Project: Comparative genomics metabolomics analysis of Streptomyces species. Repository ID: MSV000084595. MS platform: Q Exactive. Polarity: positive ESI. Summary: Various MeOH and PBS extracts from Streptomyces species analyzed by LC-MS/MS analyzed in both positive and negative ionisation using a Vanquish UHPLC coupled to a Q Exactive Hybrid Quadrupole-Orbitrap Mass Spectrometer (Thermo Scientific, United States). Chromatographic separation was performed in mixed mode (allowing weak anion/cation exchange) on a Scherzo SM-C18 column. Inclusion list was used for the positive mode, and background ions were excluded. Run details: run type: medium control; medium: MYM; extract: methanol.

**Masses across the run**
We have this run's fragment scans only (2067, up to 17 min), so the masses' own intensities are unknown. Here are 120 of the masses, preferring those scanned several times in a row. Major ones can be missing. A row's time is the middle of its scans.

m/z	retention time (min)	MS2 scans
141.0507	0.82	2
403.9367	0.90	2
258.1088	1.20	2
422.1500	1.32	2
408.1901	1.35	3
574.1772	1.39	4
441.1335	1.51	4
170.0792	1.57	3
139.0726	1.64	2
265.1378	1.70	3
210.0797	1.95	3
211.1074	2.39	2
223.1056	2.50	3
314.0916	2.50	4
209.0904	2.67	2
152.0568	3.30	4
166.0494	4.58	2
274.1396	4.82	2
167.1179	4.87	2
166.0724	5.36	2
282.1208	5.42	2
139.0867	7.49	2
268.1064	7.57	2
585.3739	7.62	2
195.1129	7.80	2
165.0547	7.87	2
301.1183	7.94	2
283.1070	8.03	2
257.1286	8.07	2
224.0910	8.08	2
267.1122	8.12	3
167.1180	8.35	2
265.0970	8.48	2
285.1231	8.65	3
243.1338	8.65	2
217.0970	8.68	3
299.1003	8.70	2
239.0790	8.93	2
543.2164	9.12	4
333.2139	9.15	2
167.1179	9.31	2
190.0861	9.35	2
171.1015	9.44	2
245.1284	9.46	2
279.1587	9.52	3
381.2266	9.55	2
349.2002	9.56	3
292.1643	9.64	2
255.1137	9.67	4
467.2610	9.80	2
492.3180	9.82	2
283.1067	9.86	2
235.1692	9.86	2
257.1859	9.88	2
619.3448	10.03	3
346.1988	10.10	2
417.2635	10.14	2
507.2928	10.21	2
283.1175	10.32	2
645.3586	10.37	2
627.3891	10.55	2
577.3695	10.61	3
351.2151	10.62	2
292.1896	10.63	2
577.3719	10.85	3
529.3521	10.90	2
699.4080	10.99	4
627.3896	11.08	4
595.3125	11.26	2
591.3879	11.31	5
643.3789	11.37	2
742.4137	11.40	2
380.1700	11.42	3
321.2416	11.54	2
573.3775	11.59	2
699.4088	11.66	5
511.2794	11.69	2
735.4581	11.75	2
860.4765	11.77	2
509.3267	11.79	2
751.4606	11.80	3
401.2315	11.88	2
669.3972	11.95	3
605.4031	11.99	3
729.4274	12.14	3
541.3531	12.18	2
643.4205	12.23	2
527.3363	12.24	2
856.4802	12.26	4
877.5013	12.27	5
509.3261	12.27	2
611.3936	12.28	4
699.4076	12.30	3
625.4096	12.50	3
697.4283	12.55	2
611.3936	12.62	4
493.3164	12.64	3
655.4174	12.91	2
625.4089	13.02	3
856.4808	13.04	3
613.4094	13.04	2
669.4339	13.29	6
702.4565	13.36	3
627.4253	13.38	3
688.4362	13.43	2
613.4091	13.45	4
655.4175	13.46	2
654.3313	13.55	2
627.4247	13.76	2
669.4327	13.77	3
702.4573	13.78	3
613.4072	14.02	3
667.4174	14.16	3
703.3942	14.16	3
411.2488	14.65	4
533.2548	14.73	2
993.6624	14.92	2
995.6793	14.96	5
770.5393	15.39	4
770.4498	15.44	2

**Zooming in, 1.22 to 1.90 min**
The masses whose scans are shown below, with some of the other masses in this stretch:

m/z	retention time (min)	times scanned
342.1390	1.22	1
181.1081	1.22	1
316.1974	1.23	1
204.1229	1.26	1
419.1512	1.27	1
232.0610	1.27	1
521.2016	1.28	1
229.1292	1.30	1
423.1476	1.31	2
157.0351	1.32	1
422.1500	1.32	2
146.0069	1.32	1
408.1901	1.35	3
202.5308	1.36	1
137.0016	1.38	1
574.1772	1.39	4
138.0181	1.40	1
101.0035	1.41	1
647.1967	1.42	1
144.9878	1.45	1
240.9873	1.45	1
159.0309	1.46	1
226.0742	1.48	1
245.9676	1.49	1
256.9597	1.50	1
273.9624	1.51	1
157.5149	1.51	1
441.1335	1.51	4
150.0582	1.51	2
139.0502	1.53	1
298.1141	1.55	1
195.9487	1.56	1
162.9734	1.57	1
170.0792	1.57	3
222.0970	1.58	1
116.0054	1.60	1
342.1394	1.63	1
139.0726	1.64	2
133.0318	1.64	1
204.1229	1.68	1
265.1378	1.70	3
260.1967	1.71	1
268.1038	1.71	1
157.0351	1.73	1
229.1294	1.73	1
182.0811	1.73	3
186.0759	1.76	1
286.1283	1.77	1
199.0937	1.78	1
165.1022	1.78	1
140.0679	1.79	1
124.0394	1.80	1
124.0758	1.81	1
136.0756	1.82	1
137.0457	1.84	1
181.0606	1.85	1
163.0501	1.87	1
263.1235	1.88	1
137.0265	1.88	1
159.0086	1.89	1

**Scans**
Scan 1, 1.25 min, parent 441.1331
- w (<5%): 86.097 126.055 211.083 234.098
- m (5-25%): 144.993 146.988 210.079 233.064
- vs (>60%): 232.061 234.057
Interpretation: Tentative composition C14H30N2NaO8S2+.
Annotated peaks: 144.993 C3H6NaO3S+ | 210.079 C7H16NO4S+

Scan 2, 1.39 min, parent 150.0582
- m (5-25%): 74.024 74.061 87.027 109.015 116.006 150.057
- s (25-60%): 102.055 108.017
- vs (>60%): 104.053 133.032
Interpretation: Likely Methionine, CSCCC(N)C(=O)O (C5H11NO2S, [M+H]+).
Annotated peaks: 74.024 C2H4NO2+ (C3H8S lost) | 74.061 C3H8NO+ (C2H4OS lost) | 87.027 C4H7S+ (CH5NO2 lost) | 102.055 C4H8NO2+ (CH4S lost) | 104.053 C4H10NS+ (CH2O2 lost) | 133.032 C5H9O2S+ (NH3 lost) | 150.057 C5H12NO2S+ (precursor)
Structure candidates for C5H11NO2S [M+H]+, most likely first: Methionine, CSCCC(N)C(=O)O, p=73% | something else, p=27%

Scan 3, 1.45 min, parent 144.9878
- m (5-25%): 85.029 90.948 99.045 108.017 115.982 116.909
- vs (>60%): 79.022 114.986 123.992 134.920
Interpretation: No formula scored well. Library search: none.

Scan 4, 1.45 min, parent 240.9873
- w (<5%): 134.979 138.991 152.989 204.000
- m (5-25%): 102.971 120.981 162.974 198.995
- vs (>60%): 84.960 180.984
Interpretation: Likely inorganic or metal-containing ion.

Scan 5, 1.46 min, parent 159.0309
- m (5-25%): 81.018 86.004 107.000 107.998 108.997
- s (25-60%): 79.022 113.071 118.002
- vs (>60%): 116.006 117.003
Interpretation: No formula scored well. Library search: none.

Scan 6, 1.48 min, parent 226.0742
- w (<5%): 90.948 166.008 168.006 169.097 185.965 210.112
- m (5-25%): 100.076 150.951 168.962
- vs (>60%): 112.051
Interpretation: The ion is C7H16NO5S+. A better scan would help confirm this.

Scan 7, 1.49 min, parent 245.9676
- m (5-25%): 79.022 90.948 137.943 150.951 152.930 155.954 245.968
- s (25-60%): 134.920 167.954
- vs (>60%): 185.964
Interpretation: Likely inorganic or metal-containing ion.

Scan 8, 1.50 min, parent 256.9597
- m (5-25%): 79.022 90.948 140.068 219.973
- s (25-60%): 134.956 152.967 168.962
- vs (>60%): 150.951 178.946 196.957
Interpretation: Likely inorganic or metal-containing ion.

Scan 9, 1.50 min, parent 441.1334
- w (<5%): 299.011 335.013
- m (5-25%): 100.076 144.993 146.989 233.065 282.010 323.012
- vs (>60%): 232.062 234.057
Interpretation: Tentative composition C14H30N2NaO8S2+. Likely class: Oxazinanes.
Annotated peaks: 100.076 C5H10NO+ | 144.993 C3H6NaO3S+

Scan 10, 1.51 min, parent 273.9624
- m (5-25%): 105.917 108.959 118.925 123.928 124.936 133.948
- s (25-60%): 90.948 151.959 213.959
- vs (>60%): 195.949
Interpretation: Likely inorganic or metal-containing ion.

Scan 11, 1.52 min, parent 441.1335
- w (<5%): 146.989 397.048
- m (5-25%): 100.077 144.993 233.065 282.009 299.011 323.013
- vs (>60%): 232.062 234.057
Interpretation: Tentative composition C14H30N2NaO8S2+.
Annotated peaks: 100.077 C5H10NO+ | 144.993 C3H6NaO3S+ | 282.009 C6H13NNaO6S2+

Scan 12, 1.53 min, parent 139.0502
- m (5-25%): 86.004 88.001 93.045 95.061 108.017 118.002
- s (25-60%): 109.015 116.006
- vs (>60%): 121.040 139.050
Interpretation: [M+H]+ of C6H6N2O2; best candidate, uncertain: Urocanic acid, O=C(O)C=Cc1cnc[nH]1.
Annotated peaks: 93.045 C5H5N2+ (CH2O2 lost) | 95.061 C5H7N2+ (CO2 lost) | 109.015 C5H3NO2+• | 121.040 C6H5N2O+ (H2O lost) | 139.050 C6H7N2O2+ (precursor)
Structure candidates for C6H6N2O2 [M+H]+, most likely first: Urocanic acid, O=C(O)C=Cc1cnc[nH]1, p=67% | 2-(1H-pyrimidin-6-ylidene)acetic acid, O=C(O)C=C1C=CN=CN1, p=13% | OC(O)=CC=C1N=CC=N1 (in silico), p=3% | something else, p=17%

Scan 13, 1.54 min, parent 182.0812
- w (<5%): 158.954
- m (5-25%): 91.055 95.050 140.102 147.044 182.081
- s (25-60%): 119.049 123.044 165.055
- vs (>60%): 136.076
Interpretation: [M+H]+ of Tyrosine (C9H11NO3); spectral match. NC(Cc1ccc(O)cc1)C(=O)O.
Annotated peaks: 91.055 C7H7+ (C2H5NO3 lost) | 95.050 C6H7O+ (C3H5NO2 lost) | 119.049 C8H7O+ (CH5NO2 lost) | 123.044 C7H7O2+ (C2H5NO lost) | 136.076 C8H10NO+ (CH2O2 lost) | 147.044 C9H7O2+ (H2O + NH3 lost) | 165.055 C9H9O3+ (NH3 lost) | 182.081 C9H12NO3+ (precursor)

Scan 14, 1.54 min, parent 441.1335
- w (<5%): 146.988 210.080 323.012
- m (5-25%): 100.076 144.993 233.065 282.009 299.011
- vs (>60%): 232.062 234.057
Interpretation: Tentative composition C14H30N2NaO8S2+. Likely class: Oxazinanes.
Annotated peaks: 100.076 C5H10NO+ | 144.993 C3H6NaO3S+ | 282.009 C6H13NNaO6S2+

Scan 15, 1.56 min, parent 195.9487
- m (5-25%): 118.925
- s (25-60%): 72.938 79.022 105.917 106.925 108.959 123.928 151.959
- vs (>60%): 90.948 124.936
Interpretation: Likely inorganic or metal-containing ion.

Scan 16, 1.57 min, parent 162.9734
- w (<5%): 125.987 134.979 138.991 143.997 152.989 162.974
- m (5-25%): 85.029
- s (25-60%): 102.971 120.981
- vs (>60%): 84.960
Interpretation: Likely inorganic or metal-containing ion.

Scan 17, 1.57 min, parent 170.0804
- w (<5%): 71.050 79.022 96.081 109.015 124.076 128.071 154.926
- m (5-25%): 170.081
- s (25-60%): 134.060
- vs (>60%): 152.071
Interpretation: Ion C8H12NO3+, likely [M+H]+ of C8H11NO3; structure open.
Annotated peaks: 124.076 C7H10NO+ (CH2O2 lost) | 134.060 C8H8NO+ (2 H2O lost) | 152.071 C8H10NO2+ (H2O lost) | 170.081 C8H12NO3+ (precursor)
Structure candidates for C8H11NO3 [M+H]+, most likely first: pyridoxine, Cc1ncc(CO)c(CO)c1O, p=36% | 1-[3,4-bis(hydroxymethyl)-1H-pyrrol-2-yl]ethanone, CC(=O)c1[nH]cc(CO)c1CO, p=5% | something else, p=59%

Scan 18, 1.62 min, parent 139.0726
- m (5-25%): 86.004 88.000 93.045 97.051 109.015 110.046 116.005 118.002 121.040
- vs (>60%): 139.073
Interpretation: The ion is C4H7N6+. Possibly formed in the source.

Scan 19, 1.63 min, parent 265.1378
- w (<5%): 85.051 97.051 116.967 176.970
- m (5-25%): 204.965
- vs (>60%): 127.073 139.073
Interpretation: [M+H]+ of C7H12N12; a weak lead is Nc1nc(N)nc(NCNc2nc(N)nc(N)n2)n1 or something close to it.
Structure candidates for C7H12N12 [M+H]+, most likely first: Nc1nc(N)nc(NCNc2nc(N)nc(N)n2)n1, p=42% | something else, p=58%

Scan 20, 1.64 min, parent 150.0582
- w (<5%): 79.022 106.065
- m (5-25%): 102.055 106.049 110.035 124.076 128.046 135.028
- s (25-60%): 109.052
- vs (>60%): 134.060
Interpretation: Tentative composition C5H12NO2S+. Much of the strong signal is not assigned to this ion.

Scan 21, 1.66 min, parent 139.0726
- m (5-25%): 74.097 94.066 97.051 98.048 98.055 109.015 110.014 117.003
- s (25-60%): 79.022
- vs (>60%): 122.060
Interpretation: Tentative composition C4H7N6+. Possibly formed in the source. Much of the strong signal is not assigned to this ion.

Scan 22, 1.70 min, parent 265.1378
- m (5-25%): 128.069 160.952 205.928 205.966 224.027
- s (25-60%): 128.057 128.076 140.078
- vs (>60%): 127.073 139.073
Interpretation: [M+H]+ of C7H12N12; best candidate, uncertain: Nc1nc(N)nc(NCNc2nc(N)nc(N)n2)n1.
Structure candidates for C7H12N12 [M+H]+, most likely first: Nc1nc(N)nc(NCNc2nc(N)nc(N)n2)n1, p=62% | something else, p=38%

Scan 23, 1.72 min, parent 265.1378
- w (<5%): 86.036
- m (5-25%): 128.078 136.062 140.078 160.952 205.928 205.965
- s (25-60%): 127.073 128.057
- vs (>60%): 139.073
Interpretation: [M+H]+ of C7H12N12; best candidate, uncertain: Nc1nc(N)nc(NCNc2nc(N)nc(N)n2)n1.
Structure candidates for C7H12N12 [M+H]+, most likely first: Nc1nc(N)nc(NCNc2nc(N)nc(N)n2)n1, p=60% | something else, p=40%

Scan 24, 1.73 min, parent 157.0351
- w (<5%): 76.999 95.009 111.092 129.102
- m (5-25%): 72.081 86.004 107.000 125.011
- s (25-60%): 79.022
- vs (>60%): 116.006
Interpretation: Tentative composition C4H13O2S2+. The call may need more than this one scan. Much of the strong signal is not assigned to this ion.

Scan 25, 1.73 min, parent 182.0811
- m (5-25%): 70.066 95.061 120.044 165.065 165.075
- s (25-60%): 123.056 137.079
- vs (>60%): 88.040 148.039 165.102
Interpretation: Ion C9H12NO3+, likely [M+H]+ of C9H11NO3; structure open. Much of the strong signal is not assigned to this ion.

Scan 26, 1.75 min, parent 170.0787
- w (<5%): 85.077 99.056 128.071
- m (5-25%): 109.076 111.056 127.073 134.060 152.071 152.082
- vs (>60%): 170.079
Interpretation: The ion is C4H8N7O+. A better scan would help confirm this.

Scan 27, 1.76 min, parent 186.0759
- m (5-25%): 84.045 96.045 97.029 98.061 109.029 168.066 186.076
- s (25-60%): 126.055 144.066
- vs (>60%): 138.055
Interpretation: The ion is C8H12NO4+.
Annotated peaks: 84.045 C4H6NO+ | 96.045 C5H6NO+ (C3H6O3 lost) | 97.029 C5H5O2+ (C3H7NO2 lost) | 98.061 C5H8NO+ (C3H4O3 lost) | 109.029 C6H5O2+ (C2H7NO2 lost) | 126.055 C6H8NO2+ (C2H4O2 lost) | 138.055 C7H8NO2+ (CH4O2 lost) | 144.066 C6H10NO3+ (C2H2O lost) | 168.066 C8H10NO3+ (H2O lost) | 186.076 C8H12NO4+ (precursor)

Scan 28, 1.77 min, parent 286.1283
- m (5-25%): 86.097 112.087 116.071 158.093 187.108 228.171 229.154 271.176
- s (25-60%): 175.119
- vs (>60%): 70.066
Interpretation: Ion C13H20NO6+, likely [M+H]+ of C13H19NO6; structure open. A better scan would help confirm this.
Annotated peaks: 70.066 C4H8N+ | 86.097 C5H12N+ | 116.071 C5H10NO2+
Structure candidates for C13H19NO6 [M+H]+, most likely first: COC1C(CO)OC(Oc2ccc(N)cc2)C(O)C1O, p=4% | 2-(4-aminophenoxy)-6-(methoxymethyl)oxane-3,4,5-triol, COCC1OC(Oc2ccc(N)cc2)C(O)C(O)C1O, p=4% | COC1C(O)C(CO)OC(Oc2ccc(N)cc2)C1O, p=3% | something else, p=89%

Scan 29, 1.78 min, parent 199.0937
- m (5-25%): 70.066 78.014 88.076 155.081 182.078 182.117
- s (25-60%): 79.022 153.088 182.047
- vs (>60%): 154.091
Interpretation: Tentative composition C6H11N6O2+. A better scan would help confirm this. Much of the strong signal is not assigned to this ion.

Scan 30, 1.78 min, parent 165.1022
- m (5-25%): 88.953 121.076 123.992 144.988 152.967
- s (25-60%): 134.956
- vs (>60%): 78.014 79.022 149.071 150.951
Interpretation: Tentative composition C9H13N2O+. Much of the strong signal is not assigned to this ion.

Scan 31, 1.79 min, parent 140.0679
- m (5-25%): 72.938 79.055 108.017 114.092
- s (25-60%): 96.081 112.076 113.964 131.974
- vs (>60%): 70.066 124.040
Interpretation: By mass alone: 79.055 C6H7+. No formula scored well. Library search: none.

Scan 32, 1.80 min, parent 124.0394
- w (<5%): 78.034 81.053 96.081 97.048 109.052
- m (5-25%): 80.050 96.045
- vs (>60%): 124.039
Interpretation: [M+H]+ of C6H5NO2; a weak lead is nicotinic acid, O=C(O)c1cccnc1 or something close to it. Likely class: Pyridines and derivatives.
Annotated peaks: 78.034 C5H4N+ (CH2O2 lost) | 80.050 C5H6N+ (CO2 lost) | 96.045 C5H6NO+ (CO lost) | 124.039 C6H6NO2+ (precursor)
Structure candidates for C6H5NO2 [M+H]+, most likely first: nicotinic acid, O=C(O)c1cccnc1, p=43% | something else, p=57%

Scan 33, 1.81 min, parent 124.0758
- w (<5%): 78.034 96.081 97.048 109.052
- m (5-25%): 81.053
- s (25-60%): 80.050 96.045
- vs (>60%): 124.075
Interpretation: Ion C7H10NO+, likely [M+H]+ of C7H9NO; structure open.
Annotated peaks: 78.034 C5H4N+ (C2H6O lost) | 80.050 C5H6N+ (C2H4O lost) | 96.045 C5H6NO+ (C2H4 lost) | 96.081 C6H10N+ (CO lost) | 109.052 C6H7NO+• | 124.075 C7H10NO+ (precursor)

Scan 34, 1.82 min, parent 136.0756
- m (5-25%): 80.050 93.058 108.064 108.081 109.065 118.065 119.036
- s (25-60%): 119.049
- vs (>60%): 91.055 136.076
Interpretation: The ion is C8H10NO+.
Annotated peaks: 80.050 C5H6N+ (C3H4O lost) | 91.055 C7H7+ (CH3NO lost) | 108.081 C7H10N+ (CO lost) | 118.065 C8H8N+ (H2O lost) | 119.049 C8H7O+ (NH3 lost) | 136.076 C8H10NO+ (precursor)

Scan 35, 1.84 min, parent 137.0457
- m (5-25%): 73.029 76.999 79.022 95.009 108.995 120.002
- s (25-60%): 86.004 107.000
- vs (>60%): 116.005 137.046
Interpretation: Ion C5H5N4O+, likely [M+H]+ of C5H4N4O; structure open. Much of the strong signal is not assigned to this ion.

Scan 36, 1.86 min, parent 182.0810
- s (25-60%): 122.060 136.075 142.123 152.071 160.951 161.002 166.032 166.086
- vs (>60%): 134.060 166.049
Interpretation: Ion C9H12NO3+, likely [M+H]+ of C9H11NO3; structure open.
Annotated peaks: 122.060 C7H8NO+ (C2H4O2 lost) | 134.060 C8H8NO+ (CH4O2 lost) | 136.075 C8H10NO+ (CH2O2 lost) | 152.071 C8H10NO2+ (CH2O lost) | 166.049 C8H8NO3+ (CH4 lost)

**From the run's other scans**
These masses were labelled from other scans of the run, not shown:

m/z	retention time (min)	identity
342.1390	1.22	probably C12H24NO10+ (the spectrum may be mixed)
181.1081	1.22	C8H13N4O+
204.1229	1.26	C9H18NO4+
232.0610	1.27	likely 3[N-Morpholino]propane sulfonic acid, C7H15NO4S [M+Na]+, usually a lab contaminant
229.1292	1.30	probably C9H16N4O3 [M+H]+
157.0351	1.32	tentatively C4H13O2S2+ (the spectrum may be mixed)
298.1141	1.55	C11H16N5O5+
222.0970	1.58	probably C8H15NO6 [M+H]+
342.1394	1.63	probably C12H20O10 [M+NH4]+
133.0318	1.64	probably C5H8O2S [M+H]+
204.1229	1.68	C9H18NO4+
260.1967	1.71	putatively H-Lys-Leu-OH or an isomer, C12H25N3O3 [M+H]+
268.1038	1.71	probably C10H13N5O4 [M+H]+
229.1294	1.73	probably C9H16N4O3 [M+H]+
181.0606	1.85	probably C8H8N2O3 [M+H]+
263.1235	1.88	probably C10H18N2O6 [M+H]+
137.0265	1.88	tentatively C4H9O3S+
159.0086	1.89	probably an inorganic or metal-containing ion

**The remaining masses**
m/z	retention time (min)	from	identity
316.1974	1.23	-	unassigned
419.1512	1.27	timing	probably [2M+H]+ of the molecule that gives 232.0610 (likely 3[N-Morpholino]propane sulfonic acid), usually a lab contaminant
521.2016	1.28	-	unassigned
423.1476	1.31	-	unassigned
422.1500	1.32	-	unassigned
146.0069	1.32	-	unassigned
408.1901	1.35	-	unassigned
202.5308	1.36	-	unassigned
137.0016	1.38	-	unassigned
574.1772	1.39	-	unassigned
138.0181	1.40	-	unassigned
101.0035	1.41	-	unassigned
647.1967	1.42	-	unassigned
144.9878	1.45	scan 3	unassigned
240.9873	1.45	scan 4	probably an inorganic or metal-containing ion
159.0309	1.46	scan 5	unassigned
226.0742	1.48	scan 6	probably C7H16NO5S+
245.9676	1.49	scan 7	probably an inorganic or metal-containing ion
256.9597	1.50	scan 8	probably an inorganic or metal-containing ion
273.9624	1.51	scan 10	probably an inorganic or metal-containing ion
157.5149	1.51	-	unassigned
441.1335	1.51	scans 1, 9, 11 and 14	tentatively C14H30N2NaO8S2+
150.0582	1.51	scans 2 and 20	likely Methionine, C5H11NO2S [M+H]+
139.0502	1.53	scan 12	tentatively Urocanic acid, C6H6N2O2 [M+H]+
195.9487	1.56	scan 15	probably an inorganic or metal-containing ion
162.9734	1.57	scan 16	probably an inorganic or metal-containing ion
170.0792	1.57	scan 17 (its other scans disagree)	probably C8H11NO3 [M+H]+
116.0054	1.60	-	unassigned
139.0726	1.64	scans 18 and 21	probably C4H7N6+
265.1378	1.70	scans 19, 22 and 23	tentatively Nc1nc(N)nc(NCNc2nc(N)nc(N)n2)n1 or an isomer, C7H12N12 [M+H]+, usually a lab contaminant
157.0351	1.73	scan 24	tentatively C4H13O2S2+ (the spectrum may be mixed)
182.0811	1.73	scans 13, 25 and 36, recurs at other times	putatively Tyrosine, C9H11NO3 [M+H]+ (perhaps background, or a peak's tail)
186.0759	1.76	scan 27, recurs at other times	C8H12NO4+ (perhaps background, or a peak's tail)
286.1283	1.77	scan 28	probably C13H19NO6 [M+H]+
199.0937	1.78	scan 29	tentatively C6H11N6O2+ (the spectrum may be mixed)
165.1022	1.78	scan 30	tentatively C9H13N2O+ (the spectrum may be mixed)
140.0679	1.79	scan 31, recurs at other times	unassigned (perhaps background, or a peak's tail)
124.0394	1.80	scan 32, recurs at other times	tentatively nicotinic acid or an isomer, C6H5NO2 [M+H]+ (perhaps background, or a peak's tail)
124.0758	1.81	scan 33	probably C7H9NO [M+H]+
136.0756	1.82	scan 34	C8H10NO+
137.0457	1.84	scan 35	probably C5H4N4O [M+H]+ (the spectrum may be mixed)
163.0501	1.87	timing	probably [M+H-H2O]+ of the molecule that gives 181.0606 (C8H8N2O3)

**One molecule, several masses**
- At 1.27 min, 2 masses probably come from one molecule, likely 3[N-Morpholino]propane sulfonic acid (C7H15NO4S), usually a lab contaminant: 232.0610 [M+Na]+ and 419.1512 [2M+H]+.
- At 1.85 min, 2 masses probably come from one molecule, C8H8N2O3: 181.0606 [M+H]+ and 163.0501 [M+H-H2O]+.